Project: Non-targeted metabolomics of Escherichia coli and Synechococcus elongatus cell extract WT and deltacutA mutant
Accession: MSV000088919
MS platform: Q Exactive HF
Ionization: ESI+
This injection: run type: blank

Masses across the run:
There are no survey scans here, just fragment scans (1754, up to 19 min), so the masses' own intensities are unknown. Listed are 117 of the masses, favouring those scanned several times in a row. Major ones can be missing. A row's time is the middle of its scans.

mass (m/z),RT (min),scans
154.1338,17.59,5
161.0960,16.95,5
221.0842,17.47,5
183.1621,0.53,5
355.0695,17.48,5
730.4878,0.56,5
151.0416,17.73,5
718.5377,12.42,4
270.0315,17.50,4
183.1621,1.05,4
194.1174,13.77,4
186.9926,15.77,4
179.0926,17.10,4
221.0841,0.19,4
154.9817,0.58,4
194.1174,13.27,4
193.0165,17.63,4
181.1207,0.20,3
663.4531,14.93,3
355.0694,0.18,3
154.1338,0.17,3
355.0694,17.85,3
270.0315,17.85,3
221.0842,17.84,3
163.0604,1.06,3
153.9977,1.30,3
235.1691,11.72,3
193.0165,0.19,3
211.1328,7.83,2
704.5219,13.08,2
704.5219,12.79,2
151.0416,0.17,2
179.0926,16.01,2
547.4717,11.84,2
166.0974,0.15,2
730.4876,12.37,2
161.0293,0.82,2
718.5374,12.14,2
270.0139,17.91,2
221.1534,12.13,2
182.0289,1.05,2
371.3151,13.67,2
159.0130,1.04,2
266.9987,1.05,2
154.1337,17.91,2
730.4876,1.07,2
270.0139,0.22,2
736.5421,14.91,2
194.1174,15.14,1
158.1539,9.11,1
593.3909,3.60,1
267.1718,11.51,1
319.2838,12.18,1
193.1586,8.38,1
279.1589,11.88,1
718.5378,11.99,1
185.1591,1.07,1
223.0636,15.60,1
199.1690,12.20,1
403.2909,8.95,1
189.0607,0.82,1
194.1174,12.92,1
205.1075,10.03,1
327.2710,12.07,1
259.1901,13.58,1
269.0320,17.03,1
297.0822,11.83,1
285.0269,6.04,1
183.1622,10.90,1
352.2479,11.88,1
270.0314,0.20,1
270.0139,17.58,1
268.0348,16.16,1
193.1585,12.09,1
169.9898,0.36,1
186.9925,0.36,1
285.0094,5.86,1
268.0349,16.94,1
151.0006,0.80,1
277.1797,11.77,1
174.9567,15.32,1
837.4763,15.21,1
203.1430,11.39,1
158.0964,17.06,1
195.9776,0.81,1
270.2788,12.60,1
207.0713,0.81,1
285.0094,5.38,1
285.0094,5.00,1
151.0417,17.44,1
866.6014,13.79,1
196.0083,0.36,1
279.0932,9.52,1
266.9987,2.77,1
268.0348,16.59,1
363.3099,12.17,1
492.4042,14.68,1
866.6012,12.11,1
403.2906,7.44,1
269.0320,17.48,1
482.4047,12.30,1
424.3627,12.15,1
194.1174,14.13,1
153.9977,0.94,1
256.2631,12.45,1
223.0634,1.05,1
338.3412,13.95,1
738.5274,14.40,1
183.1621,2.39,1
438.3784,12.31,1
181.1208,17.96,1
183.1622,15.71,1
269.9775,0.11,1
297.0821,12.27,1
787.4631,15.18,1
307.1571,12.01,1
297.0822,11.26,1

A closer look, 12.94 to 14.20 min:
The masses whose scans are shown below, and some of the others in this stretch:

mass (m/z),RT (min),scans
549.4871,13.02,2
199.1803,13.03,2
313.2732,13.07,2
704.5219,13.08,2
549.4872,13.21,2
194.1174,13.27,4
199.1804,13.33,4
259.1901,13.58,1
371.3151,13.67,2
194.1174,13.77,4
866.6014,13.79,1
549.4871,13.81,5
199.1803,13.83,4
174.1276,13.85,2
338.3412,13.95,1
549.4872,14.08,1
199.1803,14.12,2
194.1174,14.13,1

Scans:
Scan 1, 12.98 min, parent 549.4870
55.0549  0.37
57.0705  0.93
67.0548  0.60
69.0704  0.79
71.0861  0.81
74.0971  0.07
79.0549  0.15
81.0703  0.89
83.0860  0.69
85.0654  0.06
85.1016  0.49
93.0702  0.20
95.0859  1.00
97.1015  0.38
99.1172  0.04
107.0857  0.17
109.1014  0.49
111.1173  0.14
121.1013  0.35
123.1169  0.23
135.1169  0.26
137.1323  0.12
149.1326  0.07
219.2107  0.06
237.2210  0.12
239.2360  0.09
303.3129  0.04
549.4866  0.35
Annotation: Likely formula C35H66O5 ([M+H-H2O]+, ion C35H65O4+). Estimated probability 0.97.
Peak assignments: m/z 549.4866 C35H65O4+ (precursor) | m/z 237.2210 C16H29O+ | m/z 219.2107 C16H27+ | m/z 149.1326 C11H17+ | m/z 137.1323 C10H17+ | m/z 135.1169 C10H15+ | m/z 123.1169 C9H15+ | m/z 121.1013 C9H13+ | m/z 111.1173 C8H15+ | m/z 109.1014 C8H13+ | m/z 107.0857 C8H11+ | m/z 99.1172 C7H15+ | m/z 97.1015 C7H13+ | m/z 95.0859 C7H11+ | m/z 93.0702 C7H9+ | m/z 85.1016 C6H13+ | m/z 85.0654 C5H9O+ | m/z 83.0860 C6H11+ | m/z 81.0703 C6H9+ | m/z 79.0549 C6H7+ | m/z 71.0861 C5H11+ | m/z 69.0704 C5H9+ | m/z 67.0548 C5H7+ | m/z 57.0705 C4H9+ | m/z 55.0549 C4H7+

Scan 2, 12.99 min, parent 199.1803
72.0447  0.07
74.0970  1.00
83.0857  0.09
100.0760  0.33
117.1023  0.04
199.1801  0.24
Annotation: Likely formula C11H22N2O ([M+H]+, ion C11H23N2O+). Estimated probability 0.96.
Candidates for C11H22N2O [M+H]+, with the chance of each: 3-cyclohexyl-1,1-diethylurea, CCN(CC)C(=O)NC1CCCCC1 (20%) | none of these (80%)
Peak assignments: m/z 199.1801 C11H23N2O+ (precursor) | m/z 100.0760 C5H10NO+ (loss of C6H13N) | m/z 83.0857 C6H11+ | m/z 74.0970 C4H12N+ | m/z 72.0447 C3H6NO+

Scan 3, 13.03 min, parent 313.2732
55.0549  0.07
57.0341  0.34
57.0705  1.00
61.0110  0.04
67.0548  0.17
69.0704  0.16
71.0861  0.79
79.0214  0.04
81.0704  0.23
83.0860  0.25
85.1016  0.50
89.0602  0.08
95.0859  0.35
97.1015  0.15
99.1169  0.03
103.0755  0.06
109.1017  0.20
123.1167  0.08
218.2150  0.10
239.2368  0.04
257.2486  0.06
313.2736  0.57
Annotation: The ion is C19H37O3+. Estimated probability 1.00.
Peak assignments: m/z 313.2736 C19H37O3+ (precursor) | m/z 257.2486 C16H33O2+ (loss of C3H4O) | m/z 123.1167 C9H15+ | m/z 109.1017 C8H13+ | m/z 103.0755 C5H11O2+ | m/z 97.1015 C7H13+ | m/z 95.0859 C7H11+ | m/z 85.1016 C6H13+ | m/z 83.0860 C6H11+ | m/z 81.0704 C6H9+ | m/z 71.0861 C5H11+ | m/z 69.0704 C5H9+ | m/z 67.0548 C5H7+ | m/z 57.0705 C4H9+ | m/z 57.0341 C3H5O+ | m/z 55.0549 C4H7+

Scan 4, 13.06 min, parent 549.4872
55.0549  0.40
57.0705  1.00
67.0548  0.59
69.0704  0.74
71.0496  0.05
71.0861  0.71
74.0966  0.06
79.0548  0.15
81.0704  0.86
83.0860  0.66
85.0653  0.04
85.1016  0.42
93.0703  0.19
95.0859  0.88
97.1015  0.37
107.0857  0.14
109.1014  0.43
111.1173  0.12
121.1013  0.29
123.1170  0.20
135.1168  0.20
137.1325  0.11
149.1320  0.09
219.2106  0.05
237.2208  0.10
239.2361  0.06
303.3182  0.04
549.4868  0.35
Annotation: Likely formula C35H66O5 ([M+H-H2O]+, ion C35H65O4+). Estimated probability 0.97.
Peak assignments: m/z 549.4868 C35H65O4+ (precursor) | m/z 237.2208 C16H29O+ | m/z 219.2106 C16H27+ | m/z 149.1320 C11H17+ | m/z 137.1325 C10H17+ | m/z 135.1168 C10H15+ | m/z 123.1170 C9H15+ | m/z 121.1013 C9H13+ | m/z 111.1173 C8H15+ | m/z 109.1014 C8H13+ | m/z 107.0857 C8H11+ | m/z 97.1015 C7H13+ | m/z 95.0859 C7H11+ | m/z 93.0703 C7H9+ | m/z 85.1016 C6H13+ | m/z 85.0653 C5H9O+ | m/z 83.0860 C6H11+ | m/z 81.0704 C6H9+ | m/z 79.0548 C6H7+ | m/z 71.0861 C5H11+ | m/z 71.0496 C4H7O+ | m/z 69.0704 C5H9+ | m/z 67.0548 C5H7+ | m/z 57.0705 C4H9+ | m/z 55.0549 C4H7+

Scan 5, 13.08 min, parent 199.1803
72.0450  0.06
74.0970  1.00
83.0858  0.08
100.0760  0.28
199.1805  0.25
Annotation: Likely formula C11H22N2O ([M+H]+, ion C11H23N2O+). Estimated probability 0.96. Likely class: Organic carbonic acids and derivatives.
Candidates for C11H22N2O [M+H]+, with the chance of each: 3-cyclohexyl-1,1-diethylurea, CCN(CC)C(=O)NC1CCCCC1 (20%) | none of these (80%)
Peak assignments: m/z 199.1805 C11H23N2O+ (precursor) | m/z 100.0760 C5H10NO+ (loss of C6H13N) | m/z 83.0858 C6H11+ | m/z 74.0970 C4H12N+ | m/z 72.0450 C3H6NO+

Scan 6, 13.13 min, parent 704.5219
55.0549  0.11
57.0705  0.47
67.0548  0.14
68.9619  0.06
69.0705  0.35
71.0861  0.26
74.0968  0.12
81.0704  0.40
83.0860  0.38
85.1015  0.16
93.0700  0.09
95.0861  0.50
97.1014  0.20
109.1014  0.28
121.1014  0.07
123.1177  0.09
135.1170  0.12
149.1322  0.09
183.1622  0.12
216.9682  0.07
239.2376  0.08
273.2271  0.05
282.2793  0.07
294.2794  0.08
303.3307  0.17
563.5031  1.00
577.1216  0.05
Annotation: Level 3: PE 33:1 | C38H74NO8P | [M+H]+.
Peak assignments: m/z 563.5031 C36H67O4+ | m/z 294.2794 C19H36NO+ | m/z 282.2793 C18H36NO+ | m/z 239.2376 C16H31O+ | m/z 149.1322 C11H17+ | m/z 135.1170 C10H15+ | m/z 123.1177 C9H15+ | m/z 121.1014 C9H13+ | m/z 109.1014 C8H13+ | m/z 97.1014 C7H13+ | m/z 95.0861 C7H11+ | m/z 93.0700 C7H9+ | m/z 85.1015 C6H13+ | m/z 83.0860 C6H11+ | m/z 81.0704 C6H9+ | m/z 74.0968 C4H12N+ | m/z 71.0861 C5H11+ | m/z 69.0705 C5H9+ | m/z 67.0548 C5H7+ | m/z 57.0705 C4H9+ | m/z 55.0549 C4H7+

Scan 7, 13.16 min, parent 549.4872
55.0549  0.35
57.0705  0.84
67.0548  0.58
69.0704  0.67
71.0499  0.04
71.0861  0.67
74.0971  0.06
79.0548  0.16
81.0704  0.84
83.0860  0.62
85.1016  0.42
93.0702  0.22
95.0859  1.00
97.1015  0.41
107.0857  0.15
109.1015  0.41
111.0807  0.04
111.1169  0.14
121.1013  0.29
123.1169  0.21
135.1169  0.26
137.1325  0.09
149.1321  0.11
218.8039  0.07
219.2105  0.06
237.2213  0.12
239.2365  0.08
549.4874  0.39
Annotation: Likely formula C35H66O5 ([M+H-H2O]+, ion C35H65O4+). Estimated probability 0.97. Likely class: Glycerolipids.
Peak assignments: m/z 549.4874 C35H65O4+ (precursor) | m/z 239.2365 C16H31O+ | m/z 237.2213 C16H29O+ | m/z 219.2105 C16H27+ | m/z 149.1321 C11H17+ | m/z 137.1325 C10H17+ | m/z 135.1169 C10H15+ | m/z 123.1169 C9H15+ | m/z 121.1013 C9H13+ | m/z 111.1169 C8H15+ | m/z 111.0807 C7H11O+ | m/z 109.1015 C8H13+ | m/z 107.0857 C8H11+ | m/z 97.1015 C7H13+ | m/z 95.0859 C7H11+ | m/z 93.0702 C7H9+ | m/z 85.1016 C6H13+ | m/z 83.0860 C6H11+ | m/z 81.0704 C6H9+ | m/z 79.0548 C6H7+ | m/z 71.0861 C5H11+ | m/z 71.0499 C4H7O+ | m/z 69.0704 C5H9+ | m/z 67.0548 C5H7+ | m/z 57.0705 C4H9+ | m/z 55.0549 C4H7+

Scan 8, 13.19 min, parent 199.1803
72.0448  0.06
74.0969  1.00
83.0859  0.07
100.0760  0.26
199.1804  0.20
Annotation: Likely formula C11H22N2O ([M+H]+, ion C11H23N2O+). Estimated probability 0.96.
Candidates for C11H22N2O [M+H]+, with the chance of each: 3-cyclohexyl-1,1-diethylurea, CCN(CC)C(=O)NC1CCCCC1 (20%) | none of these (80%)
Peak assignments: m/z 199.1804 C11H23N2O+ (precursor) | m/z 100.0760 C5H10NO+ (loss of C6H13N) | m/z 83.0859 C6H11+ | m/z 74.0969 C4H12N+ | m/z 72.0448 C3H6NO+

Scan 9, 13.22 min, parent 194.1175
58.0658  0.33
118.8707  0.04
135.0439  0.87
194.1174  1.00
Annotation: Likely formula C11H15NO2 ([M+H]+, ion C11H16NO2+). Estimated probability 0.95.
Candidates for C11H15NO2 [M+H]+, with the chance of each: 1,3-Benzodioxolylbutanamine, CCC(N)Cc1ccc2c(c1)OCO2 (11%) | 3-[[ethyl(methyl)amino]methyl]benzoic acid, CCN(C)Cc1cccc(C(=O)O)c1 (4%) | none of these (85%)
Peak assignments: m/z 194.1174 C11H16NO2+ (precursor) | m/z 135.0439 C8H7O2+ (loss of C3H9N) | m/z 58.0658 C3H8N+

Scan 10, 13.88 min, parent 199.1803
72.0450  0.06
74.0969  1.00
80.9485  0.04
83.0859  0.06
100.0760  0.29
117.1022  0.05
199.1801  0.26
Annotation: Likely formula C11H22N2O ([M+H]+, ion C11H23N2O+). Estimated probability 0.96. Likely class: Organic carbonic acids and derivatives.
Candidates for C11H22N2O [M+H]+, with the chance of each: 3-cyclohexyl-1,1-diethylurea, CCN(CC)C(=O)NC1CCCCC1 (20%) | none of these (80%)
Peak assignments: m/z 199.1801 C11H23N2O+ (precursor) | m/z 117.1022 C5H13N2O+ (loss of C6H10) | m/z 100.0760 C5H10NO+ (loss of C6H13N) | m/z 83.0859 C6H11+ | m/z 74.0969 C4H12N+ | m/z 72.0450 C3H6NO+

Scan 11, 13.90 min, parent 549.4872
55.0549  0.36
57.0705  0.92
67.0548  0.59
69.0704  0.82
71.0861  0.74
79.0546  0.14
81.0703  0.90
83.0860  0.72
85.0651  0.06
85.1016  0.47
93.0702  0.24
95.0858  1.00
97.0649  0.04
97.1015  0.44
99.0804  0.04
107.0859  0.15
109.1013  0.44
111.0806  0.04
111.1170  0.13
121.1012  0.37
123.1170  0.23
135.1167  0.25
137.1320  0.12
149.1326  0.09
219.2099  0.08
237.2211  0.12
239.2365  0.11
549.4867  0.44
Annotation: Likely formula C35H66O5 ([M+H-H2O]+, ion C35H65O4+). Estimated probability 0.97.
Peak assignments: m/z 549.4867 C35H65O4+ (precursor) | m/z 239.2365 C16H31O+ | m/z 237.2211 C16H29O+ | m/z 149.1326 C11H17+ | m/z 137.1320 C10H17+ | m/z 135.1167 C10H15+ | m/z 123.1170 C9H15+ | m/z 121.1012 C9H13+ | m/z 111.1170 C8H15+ | m/z 111.0806 C7H11O+ | m/z 109.1013 C8H13+ | m/z 107.0859 C8H11+ | m/z 99.0804 C6H11O+ | m/z 97.1015 C7H13+ | m/z 95.0858 C7H11+ | m/z 93.0702 C7H9+ | m/z 85.1016 C6H13+ | m/z 85.0651 C5H9O+ | m/z 83.0860 C6H11+ | m/z 81.0703 C6H9+ | m/z 79.0546 C6H7+ | m/z 71.0861 C5H11+ | m/z 69.0704 C5H9+ | m/z 67.0548 C5H7+ | m/z 57.0705 C4H9+ | m/z 55.0549 C4H7+

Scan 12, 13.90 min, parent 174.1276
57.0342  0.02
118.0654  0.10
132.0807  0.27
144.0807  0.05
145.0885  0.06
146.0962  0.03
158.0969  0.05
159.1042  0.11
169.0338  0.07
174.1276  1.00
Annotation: [M+H]+, C12H15N, CC1=CC(C)(C)Nc2ccccc21, 2,2,4-Trimethyl-1,2-dihydroquinoline [level 2] Regioisomers cannot be ruled out by MS2.
Peak assignments: m/z 174.1276 C12H16N+ (precursor) | m/z 159.1042 C11H13N+• | m/z 158.0969 C11H12N+ (loss of CH4) | m/z 145.0885 C10H11N+• | m/z 144.0807 C10H10N+ (loss of C2H6) | m/z 132.0807 C9H10N+ (loss of C3H6) | m/z 118.0654 C8H8N+ (loss of C4H8)

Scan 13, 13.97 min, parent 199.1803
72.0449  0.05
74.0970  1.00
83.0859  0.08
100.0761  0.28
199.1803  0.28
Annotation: Likely formula C11H22N2O ([M+H]+, ion C11H23N2O+). Estimated probability 0.96. Likely class: Organic carbonic acids and derivatives.
Candidates for C11H22N2O [M+H]+, with the chance of each: 3-cyclohexyl-1,1-diethylurea, CCN(CC)C(=O)NC1CCCCC1 (20%) | none of these (80%)
Peak assignments: m/z 199.1803 C11H23N2O+ (precursor) | m/z 100.0761 C5H10NO+ (loss of C6H13N) | m/z 83.0859 C6H11+ | m/z 74.0970 C4H12N+ | m/z 72.0449 C3H6NO+

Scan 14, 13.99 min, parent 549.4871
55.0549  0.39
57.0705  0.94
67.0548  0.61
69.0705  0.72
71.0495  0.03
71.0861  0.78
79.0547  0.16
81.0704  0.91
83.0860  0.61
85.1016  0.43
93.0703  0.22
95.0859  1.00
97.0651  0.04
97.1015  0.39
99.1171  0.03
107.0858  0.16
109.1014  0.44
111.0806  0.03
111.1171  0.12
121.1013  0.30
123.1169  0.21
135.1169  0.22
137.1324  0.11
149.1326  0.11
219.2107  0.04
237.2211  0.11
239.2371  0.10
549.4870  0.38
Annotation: Likely formula C35H66O5 ([M+H-H2O]+, ion C35H65O4+). Estimated probability 0.97. Likely class: Glycerolipids.
Peak assignments: m/z 549.4870 C35H65O4+ (precursor) | m/z 239.2371 C16H31O+ | m/z 237.2211 C16H29O+ | m/z 219.2107 C16H27+ | m/z 149.1326 C11H17+ | m/z 137.1324 C10H17+ | m/z 135.1169 C10H15+ | m/z 123.1169 C9H15+ | m/z 121.1013 C9H13+ | m/z 111.1171 C8H15+ | m/z 109.1014 C8H13+ | m/z 107.0858 C8H11+ | m/z 97.1015 C7H13+ | m/z 95.0859 C7H11+ | m/z 93.0703 C7H9+ | m/z 85.1016 C6H13+ | m/z 83.0860 C6H11+ | m/z 81.0704 C6H9+ | m/z 79.0547 C6H7+ | m/z 71.0861 C5H11+ | m/z 69.0705 C5H9+ | m/z 67.0548 C5H7+ | m/z 57.0705 C4H9+ | m/z 55.0549 C4H7+

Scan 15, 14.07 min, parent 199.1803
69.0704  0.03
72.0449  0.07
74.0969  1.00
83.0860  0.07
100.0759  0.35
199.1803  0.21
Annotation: Likely formula C11H22N2O ([M+H]+, ion C11H23N2O+). Estimated probability 0.96.
Candidates for C11H22N2O [M+H]+, with the chance of each: 3-cyclohexyl-1,1-diethylurea, CCN(CC)C(=O)NC1CCCCC1 (20%) | none of these (80%)
Peak assignments: m/z 199.1803 C11H23N2O+ (precursor) | m/z 100.0759 C5H10NO+ (loss of C6H13N) | m/z 83.0860 C6H11+ | m/z 74.0969 C4H12N+ | m/z 72.0449 C3H6NO+

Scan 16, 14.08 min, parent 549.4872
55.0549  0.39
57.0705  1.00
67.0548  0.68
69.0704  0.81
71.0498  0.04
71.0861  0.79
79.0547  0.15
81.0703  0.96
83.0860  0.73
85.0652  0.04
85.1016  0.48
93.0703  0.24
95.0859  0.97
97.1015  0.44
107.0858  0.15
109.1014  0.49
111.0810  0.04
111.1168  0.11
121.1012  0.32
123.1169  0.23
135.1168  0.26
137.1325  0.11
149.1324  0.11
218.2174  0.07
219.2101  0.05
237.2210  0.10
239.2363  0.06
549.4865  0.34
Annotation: Likely formula C35H66O5 ([M+H-H2O]+, ion C35H65O4+). Estimated probability 0.97. Likely class: Glycerolipids.
Peak assignments: m/z 549.4865 C35H65O4+ (precursor) | m/z 237.2210 C16H29O+ | m/z 149.1324 C11H17+ | m/z 137.1325 C10H17+ | m/z 135.1168 C10H15+ | m/z 123.1169 C9H15+ | m/z 121.1012 C9H13+ | m/z 111.1168 C8H15+ | m/z 109.1014 C8H13+ | m/z 107.0858 C8H11+ | m/z 97.1015 C7H13+ | m/z 95.0859 C7H11+ | m/z 93.0703 C7H9+ | m/z 85.1016 C6H13+ | m/z 83.0860 C6H11+ | m/z 81.0703 C6H9+ | m/z 79.0547 C6H7+ | m/z 71.0861 C5H11+ | m/z 69.0704 C5H9+ | m/z 67.0548 C5H7+ | m/z 57.0705 C4H9+ | m/z 55.0549 C4H7+

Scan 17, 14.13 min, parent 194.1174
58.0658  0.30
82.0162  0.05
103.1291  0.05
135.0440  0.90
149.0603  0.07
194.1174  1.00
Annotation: Likely formula C11H15NO2 ([M+H]+, ion C11H16NO2+). Estimated probability 0.94.
Candidates for C11H15NO2 [M+H]+, with the chance of each: 1,3-Benzodioxolylbutanamine, CCC(N)Cc1ccc2c(c1)OCO2 (10%) | none of these (90%)
Peak assignments: m/z 194.1174 C11H16NO2+ (precursor) | m/z 149.0603 C9H9O2+ (loss of C2H7N) | m/z 135.0440 C8H7O2+ (loss of C3H9N) | m/z 58.0658 C3H8N+

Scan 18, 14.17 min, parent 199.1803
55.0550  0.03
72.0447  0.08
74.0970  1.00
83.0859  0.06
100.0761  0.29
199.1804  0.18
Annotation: Likely formula C11H22N2O ([M+H]+, ion C11H23N2O+). Estimated probability 0.96. Likely class: Organic carbonic acids and derivatives.
Candidates for C11H22N2O [M+H]+, with the chance of each: 3-cyclohexyl-1,1-diethylurea, CCN(CC)C(=O)NC1CCCCC1 (20%) | none of these (80%)
Peak assignments: m/z 199.1804 C11H23N2O+ (precursor) | m/z 100.0761 C5H10NO+ (loss of C6H13N) | m/z 83.0859 C6H11+ | m/z 74.0970 C4H12N+ | m/z 72.0447 C3H6NO+

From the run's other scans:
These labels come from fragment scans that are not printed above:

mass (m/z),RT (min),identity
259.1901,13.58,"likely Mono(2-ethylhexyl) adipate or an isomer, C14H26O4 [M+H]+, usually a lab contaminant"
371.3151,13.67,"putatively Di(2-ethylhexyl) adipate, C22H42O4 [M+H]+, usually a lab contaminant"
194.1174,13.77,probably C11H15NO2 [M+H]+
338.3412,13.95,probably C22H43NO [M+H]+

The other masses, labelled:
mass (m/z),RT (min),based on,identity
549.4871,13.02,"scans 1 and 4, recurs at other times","probably C35H66O5 [M+H-H2O]+ (perhaps background, or a peak's tail)"
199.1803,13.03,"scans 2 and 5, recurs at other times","probably C11H22N2O [M+H]+ (perhaps background, or a peak's tail)"
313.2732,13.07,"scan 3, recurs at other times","C19H37O3+ (perhaps background, or a peak's tail)"
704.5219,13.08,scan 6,"PE 33:1, C38H74NO8P [M+H]+"
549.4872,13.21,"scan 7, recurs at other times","probably C35H66O5 [M+H-H2O]+ (perhaps background, or a peak's tail)"
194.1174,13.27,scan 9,probably C11H15NO2 [M+H]+
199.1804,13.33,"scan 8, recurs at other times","probably C11H22N2O [M+H]+ (perhaps background, or a peak's tail)"
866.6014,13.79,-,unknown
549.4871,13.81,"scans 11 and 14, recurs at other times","probably C35H66O5 [M+H-H2O]+ (perhaps background, or a peak's tail)"
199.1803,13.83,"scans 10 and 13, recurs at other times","probably C11H22N2O [M+H]+ (perhaps background, or a peak's tail)"
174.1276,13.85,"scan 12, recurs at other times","putatively 2,2,4-Trimethyl-1,2-dihydroquinoline, C12H15N [M+H]+, usually a lab contaminant (perhaps background, or a peak's tail)"
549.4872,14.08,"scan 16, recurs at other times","probably C35H66O5 [M+H-H2O]+ (perhaps background, or a peak's tail)"
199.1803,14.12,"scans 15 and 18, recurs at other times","probably C11H22N2O [M+H]+ (perhaps background, or a peak's tail)"
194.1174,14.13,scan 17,probably C11H15NO2 [M+H]+